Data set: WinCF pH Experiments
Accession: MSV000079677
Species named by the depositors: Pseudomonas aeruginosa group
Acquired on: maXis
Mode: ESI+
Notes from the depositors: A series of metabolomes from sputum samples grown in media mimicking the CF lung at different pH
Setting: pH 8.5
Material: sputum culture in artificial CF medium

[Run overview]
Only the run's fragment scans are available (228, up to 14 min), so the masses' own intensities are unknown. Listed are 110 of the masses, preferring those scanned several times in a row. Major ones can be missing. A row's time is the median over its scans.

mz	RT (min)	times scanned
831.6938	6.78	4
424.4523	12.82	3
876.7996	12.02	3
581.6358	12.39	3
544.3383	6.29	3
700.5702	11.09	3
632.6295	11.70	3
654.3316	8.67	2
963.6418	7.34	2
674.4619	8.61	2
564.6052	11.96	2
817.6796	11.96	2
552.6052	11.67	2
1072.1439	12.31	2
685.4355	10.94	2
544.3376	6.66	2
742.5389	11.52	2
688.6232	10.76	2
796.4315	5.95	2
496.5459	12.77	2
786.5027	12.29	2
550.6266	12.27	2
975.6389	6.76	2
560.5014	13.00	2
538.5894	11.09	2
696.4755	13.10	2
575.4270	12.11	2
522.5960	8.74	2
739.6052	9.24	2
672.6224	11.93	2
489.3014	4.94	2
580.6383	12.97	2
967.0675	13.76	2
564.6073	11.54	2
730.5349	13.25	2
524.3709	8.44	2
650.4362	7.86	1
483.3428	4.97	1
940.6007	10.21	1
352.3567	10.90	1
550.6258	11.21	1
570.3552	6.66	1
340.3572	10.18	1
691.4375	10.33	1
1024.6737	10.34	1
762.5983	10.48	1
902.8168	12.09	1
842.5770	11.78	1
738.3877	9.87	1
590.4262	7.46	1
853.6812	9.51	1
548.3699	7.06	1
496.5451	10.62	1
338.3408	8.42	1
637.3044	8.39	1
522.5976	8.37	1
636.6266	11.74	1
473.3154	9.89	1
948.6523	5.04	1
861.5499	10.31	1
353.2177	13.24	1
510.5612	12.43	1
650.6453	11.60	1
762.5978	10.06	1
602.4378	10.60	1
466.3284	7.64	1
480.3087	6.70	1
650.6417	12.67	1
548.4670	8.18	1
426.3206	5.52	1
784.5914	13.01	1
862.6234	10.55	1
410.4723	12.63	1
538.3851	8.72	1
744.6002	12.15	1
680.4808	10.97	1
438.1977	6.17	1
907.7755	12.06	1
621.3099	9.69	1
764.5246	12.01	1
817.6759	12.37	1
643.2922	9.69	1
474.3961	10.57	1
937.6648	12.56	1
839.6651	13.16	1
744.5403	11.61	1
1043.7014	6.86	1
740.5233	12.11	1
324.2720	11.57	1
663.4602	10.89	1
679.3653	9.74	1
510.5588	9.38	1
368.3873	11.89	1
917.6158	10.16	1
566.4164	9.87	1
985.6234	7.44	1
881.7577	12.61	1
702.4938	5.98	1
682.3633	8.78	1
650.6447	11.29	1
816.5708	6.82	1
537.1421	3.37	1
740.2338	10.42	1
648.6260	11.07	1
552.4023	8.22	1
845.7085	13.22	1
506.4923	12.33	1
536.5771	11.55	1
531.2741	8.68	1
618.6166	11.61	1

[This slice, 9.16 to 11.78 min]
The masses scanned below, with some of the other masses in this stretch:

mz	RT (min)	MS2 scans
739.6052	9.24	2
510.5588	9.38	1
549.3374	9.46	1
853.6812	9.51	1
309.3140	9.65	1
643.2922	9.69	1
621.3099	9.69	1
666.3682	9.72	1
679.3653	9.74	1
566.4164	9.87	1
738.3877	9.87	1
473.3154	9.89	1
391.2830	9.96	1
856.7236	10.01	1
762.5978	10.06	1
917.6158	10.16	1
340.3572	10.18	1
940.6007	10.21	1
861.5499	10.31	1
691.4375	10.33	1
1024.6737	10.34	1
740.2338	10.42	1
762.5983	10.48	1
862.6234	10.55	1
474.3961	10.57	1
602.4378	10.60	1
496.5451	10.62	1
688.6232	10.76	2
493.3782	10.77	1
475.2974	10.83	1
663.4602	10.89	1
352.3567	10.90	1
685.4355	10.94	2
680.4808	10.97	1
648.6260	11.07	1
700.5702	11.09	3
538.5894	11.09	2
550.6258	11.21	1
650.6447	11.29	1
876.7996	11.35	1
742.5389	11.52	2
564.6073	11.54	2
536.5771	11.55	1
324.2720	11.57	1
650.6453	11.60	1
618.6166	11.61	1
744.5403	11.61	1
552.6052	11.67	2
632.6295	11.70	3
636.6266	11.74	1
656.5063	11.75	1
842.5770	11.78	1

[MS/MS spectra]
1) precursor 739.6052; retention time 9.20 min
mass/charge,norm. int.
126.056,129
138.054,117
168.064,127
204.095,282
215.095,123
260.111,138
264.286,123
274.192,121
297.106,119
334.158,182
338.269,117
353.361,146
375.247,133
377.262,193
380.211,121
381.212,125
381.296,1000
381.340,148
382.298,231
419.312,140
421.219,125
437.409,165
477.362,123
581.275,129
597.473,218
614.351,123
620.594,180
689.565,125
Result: Ion formula C42H84NaO8+; adduct and structure open. A better scan would help confirm this. Much of the strong signal is not assigned to this ion.

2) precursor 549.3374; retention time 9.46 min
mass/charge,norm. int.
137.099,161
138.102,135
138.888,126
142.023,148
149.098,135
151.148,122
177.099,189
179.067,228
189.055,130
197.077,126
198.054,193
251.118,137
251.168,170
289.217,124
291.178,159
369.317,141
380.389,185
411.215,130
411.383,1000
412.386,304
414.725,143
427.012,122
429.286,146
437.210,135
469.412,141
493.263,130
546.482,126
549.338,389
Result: Low-mass fragments fit 151.148 C11H19+, 138.102 C7H12N3+. Formula: undetermined. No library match.

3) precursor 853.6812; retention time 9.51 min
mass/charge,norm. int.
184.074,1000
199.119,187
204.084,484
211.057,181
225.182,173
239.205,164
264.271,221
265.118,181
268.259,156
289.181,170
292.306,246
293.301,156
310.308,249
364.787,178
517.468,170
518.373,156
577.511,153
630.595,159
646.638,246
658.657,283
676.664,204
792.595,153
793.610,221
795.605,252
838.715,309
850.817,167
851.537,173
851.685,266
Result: Best ion formula, uncertain: C49H94N2O7P+.

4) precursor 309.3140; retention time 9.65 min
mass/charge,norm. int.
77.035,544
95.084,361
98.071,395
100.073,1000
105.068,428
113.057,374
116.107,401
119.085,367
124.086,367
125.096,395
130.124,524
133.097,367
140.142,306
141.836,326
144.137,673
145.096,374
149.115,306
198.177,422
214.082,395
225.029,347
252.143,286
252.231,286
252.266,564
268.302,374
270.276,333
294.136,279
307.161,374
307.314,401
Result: Low-mass fragments fit 98.071 C4H8N3+. Formula: undetermined. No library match.

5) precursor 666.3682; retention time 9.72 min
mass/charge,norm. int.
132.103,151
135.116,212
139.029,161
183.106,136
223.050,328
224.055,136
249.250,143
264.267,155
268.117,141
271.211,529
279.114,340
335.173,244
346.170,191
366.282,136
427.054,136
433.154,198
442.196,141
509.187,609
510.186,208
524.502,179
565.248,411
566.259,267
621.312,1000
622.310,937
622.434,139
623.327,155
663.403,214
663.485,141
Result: Precursor loses C2H7N to 621.312. Low-mass fragments fit 135.116 C10H15+. Formula: undetermined. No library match.

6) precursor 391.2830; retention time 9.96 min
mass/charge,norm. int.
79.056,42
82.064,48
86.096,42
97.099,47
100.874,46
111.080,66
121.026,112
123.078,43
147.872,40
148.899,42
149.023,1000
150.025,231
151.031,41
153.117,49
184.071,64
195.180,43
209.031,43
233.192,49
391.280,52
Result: C24H39O4+; most likely C24H38O4 as [M+H]+. No structure assigned. Estimated probability 0.90.
Ranked candidates for C24H38O4 [M+H]+: 2-O-octan-3-yl 1-O-octyl benzene-1,2-dicarboxylate, CCCCCCCCOC(=O)c1ccccc1C(=O)OC(CC)CCCCC, p=11%; Dioctyl Phthalate, CCCCCCCCOC(=O)c1ccccc1C(=O)OCCCCCCCC, p=6%; 2-O-decyl 1-O-hexyl benzene-1,2-dicarboxylate, CCCCCCCCCCOC(=O)c1ccccc1C(=O)OCCCCCC, p=4%; not listed, p=79%

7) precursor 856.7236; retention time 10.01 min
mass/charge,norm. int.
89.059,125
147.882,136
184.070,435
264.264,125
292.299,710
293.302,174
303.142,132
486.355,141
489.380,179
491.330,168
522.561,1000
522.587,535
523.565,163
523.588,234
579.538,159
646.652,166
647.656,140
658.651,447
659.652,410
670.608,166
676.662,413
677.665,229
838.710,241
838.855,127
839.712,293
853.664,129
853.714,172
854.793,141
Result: Precursor loses H2O to 838.710, C6H12O6 to 676.662. Low-mass fragments fit 89.059 C4H9O2+. Formula: undetermined. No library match.

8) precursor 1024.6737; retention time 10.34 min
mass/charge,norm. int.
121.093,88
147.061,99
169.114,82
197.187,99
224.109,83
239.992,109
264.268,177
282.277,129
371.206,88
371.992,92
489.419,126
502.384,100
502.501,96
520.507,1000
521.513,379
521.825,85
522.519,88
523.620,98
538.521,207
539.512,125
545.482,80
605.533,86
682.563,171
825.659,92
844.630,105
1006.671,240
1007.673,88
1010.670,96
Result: C52H98NO18+; most likely C52H97NO18 as [M+H]+. No structure assigned. Much of the strong signal is not assigned to this ion.

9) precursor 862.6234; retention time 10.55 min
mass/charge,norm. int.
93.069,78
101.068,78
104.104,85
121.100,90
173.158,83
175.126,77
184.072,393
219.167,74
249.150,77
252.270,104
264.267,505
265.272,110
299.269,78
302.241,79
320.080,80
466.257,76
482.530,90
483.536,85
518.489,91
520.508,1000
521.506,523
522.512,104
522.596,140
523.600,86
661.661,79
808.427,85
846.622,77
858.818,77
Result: Low-mass fragments fit 93.069 C7H9+. Formula: undetermined. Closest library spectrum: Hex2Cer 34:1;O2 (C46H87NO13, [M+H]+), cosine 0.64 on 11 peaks; too weak to name it.

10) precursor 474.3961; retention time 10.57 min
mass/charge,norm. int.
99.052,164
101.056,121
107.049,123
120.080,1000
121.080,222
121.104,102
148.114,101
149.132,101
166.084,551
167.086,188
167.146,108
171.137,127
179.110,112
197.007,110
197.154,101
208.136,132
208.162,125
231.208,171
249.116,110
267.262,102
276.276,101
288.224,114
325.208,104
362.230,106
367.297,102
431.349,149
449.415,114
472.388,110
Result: C30H52NO3+; most likely C30H51NO3 as [M+H]+. No structure assigned. Much of the strong signal is not assigned to this ion.

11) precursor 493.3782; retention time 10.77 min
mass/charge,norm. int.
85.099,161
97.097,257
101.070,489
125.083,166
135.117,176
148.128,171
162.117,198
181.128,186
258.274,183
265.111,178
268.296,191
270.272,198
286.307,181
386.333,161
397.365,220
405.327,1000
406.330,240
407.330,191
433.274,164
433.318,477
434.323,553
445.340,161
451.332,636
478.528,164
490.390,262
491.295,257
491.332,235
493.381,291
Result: Precursor loses C3H6 to 451.332. Low-mass fragments fit 135.117 C10H15+, 101.070 C4H9N2O+. Formula: undetermined. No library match.

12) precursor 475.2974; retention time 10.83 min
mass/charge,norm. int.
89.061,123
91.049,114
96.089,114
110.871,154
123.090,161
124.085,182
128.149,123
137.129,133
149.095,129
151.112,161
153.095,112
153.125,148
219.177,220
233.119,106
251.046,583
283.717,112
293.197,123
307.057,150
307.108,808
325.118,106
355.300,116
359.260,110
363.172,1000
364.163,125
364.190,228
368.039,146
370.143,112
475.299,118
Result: C28H44O4P+; most likely C28H43O4P as [M+H]+. No structure assigned.

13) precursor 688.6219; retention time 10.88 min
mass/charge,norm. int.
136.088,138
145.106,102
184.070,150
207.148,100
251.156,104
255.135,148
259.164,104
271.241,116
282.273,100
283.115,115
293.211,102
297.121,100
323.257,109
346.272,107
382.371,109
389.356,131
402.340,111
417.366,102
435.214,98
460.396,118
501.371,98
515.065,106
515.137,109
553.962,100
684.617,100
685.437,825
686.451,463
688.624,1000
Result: Best ion formula, uncertain: C42H83NNaO4+. This ion alone may not settle the call. Much of the strong signal is not assigned to this ion.

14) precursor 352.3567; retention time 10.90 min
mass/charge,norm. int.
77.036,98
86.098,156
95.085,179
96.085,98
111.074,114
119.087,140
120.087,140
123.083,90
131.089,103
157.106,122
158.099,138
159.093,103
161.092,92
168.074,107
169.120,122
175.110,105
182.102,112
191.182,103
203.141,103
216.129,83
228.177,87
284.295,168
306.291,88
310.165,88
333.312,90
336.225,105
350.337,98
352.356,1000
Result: Precursor loses C5H8 to 284.295. Low-mass fragments fit 95.085 C7H11+. Formula: undetermined. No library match.

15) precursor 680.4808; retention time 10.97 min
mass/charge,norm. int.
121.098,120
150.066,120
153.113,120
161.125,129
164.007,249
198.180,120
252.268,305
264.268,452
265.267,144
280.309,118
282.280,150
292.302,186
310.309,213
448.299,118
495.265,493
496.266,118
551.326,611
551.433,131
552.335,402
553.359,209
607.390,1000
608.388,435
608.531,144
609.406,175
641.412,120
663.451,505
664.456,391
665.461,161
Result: Precursor loses NH3 to 663.451. Best ion formula, uncertain: C42H67NO4P+. Estimated probability 0.57.

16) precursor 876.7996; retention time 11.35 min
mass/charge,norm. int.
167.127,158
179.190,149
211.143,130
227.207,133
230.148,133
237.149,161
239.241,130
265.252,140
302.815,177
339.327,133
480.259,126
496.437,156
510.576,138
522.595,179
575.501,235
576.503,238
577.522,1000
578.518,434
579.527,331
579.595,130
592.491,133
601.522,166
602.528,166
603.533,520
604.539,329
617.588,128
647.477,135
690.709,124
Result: Ion formula C55H106NO6+; adduct and structure open.

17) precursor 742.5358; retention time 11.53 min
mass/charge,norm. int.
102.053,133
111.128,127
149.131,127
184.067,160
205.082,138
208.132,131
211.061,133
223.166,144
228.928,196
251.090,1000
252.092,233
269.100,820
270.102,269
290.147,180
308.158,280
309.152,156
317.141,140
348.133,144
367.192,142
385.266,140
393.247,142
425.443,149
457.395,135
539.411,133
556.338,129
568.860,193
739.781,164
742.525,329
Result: Best ion formula, uncertain: C41H77NO8P+. A better scan would help confirm this.

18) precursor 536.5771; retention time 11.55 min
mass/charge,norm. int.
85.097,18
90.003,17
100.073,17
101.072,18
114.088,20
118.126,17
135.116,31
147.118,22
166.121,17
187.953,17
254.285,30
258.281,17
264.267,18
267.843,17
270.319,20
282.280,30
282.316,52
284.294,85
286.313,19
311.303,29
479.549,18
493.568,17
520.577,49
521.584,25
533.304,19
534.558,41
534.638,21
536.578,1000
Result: Best ion formula, uncertain: C36H74NO+.

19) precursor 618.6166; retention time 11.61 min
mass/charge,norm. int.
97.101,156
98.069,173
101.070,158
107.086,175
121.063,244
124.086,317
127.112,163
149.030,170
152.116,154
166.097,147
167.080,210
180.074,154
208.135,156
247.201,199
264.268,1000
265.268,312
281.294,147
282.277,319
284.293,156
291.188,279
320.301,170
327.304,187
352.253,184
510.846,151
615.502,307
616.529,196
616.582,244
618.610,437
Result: Best ion formula, uncertain: C41H80NO2+. Much of the strong signal is not assigned to this ion.

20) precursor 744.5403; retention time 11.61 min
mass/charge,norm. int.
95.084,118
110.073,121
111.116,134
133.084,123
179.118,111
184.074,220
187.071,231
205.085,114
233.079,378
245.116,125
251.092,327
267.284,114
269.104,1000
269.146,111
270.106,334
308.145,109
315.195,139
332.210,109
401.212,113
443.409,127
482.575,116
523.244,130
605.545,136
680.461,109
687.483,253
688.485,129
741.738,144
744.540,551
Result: Low-mass fragments fit 111.116 C8H15+. Formula: undetermined. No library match.

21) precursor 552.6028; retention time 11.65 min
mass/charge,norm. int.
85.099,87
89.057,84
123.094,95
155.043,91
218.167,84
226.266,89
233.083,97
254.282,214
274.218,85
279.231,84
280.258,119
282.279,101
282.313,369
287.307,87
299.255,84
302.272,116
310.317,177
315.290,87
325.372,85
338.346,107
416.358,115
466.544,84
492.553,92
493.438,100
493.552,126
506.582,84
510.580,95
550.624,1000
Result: Formula: undetermined. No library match.

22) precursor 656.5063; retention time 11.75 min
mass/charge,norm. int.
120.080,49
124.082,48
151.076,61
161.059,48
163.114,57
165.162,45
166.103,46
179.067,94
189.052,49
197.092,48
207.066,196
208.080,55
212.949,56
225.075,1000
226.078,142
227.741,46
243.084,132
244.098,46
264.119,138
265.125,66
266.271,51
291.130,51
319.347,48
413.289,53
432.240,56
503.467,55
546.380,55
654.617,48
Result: Best ion formula, uncertain: C37H70NO8+. A better scan would help confirm this. Estimated probability 0.73.

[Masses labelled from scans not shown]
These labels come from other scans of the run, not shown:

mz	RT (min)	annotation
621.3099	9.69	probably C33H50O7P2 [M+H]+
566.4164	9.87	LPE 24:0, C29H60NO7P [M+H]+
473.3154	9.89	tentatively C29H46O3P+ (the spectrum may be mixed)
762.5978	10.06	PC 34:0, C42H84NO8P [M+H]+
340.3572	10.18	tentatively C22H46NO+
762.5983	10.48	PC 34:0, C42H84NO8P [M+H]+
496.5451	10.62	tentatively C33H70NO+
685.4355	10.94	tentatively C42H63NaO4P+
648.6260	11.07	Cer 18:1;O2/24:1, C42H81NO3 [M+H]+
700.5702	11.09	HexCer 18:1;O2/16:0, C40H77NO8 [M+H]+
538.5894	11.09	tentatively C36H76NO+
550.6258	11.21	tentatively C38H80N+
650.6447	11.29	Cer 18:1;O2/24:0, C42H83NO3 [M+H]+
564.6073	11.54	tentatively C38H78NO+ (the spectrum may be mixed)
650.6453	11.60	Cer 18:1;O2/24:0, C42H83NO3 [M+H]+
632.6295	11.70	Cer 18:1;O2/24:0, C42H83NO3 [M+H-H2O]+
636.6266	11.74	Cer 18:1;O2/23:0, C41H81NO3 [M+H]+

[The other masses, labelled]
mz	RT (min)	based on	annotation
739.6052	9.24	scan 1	probably C42H84NaO8+ (the spectrum may be mixed)
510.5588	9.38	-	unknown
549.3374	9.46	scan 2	unknown
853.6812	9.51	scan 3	tentatively C49H94N2O7P+
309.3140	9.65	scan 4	unknown
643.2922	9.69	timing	probably [M+Na]+ of the molecule that gives 621.3099 (C33H50O7P2)
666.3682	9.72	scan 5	unknown
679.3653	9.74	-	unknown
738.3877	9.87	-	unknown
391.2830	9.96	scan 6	probably C24H38O4 [M+H]+
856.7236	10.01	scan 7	unknown
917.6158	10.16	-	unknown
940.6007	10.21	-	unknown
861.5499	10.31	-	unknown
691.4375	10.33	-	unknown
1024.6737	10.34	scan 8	probably C52H97NO18 [M+H]+ (the spectrum may be mixed)
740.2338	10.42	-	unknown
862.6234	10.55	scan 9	unknown
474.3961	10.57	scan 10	probably C30H51NO3 [M+H]+ (the spectrum may be mixed)
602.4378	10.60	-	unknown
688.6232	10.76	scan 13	tentatively C42H83NNaO4+ (the spectrum may be mixed)
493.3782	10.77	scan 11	unknown
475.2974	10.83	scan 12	probably C28H43O4P [M+H]+
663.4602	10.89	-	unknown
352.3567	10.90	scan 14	unknown
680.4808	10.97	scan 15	tentatively C42H67NO4P+
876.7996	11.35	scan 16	probably C55H106NO6+
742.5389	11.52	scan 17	tentatively C41H77NO8P+
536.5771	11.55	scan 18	tentatively C36H74NO+
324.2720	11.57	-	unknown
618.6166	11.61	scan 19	tentatively C41H80NO2+ (the spectrum may be mixed)
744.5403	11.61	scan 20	unknown
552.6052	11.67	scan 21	unknown
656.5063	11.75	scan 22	tentatively C37H70NO8+
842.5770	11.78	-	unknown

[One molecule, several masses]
- At 9.69 min, 2 masses probably come from one molecule, C33H50O7P2: 621.3099 [M+H]+ and 643.2922 [M+Na]+.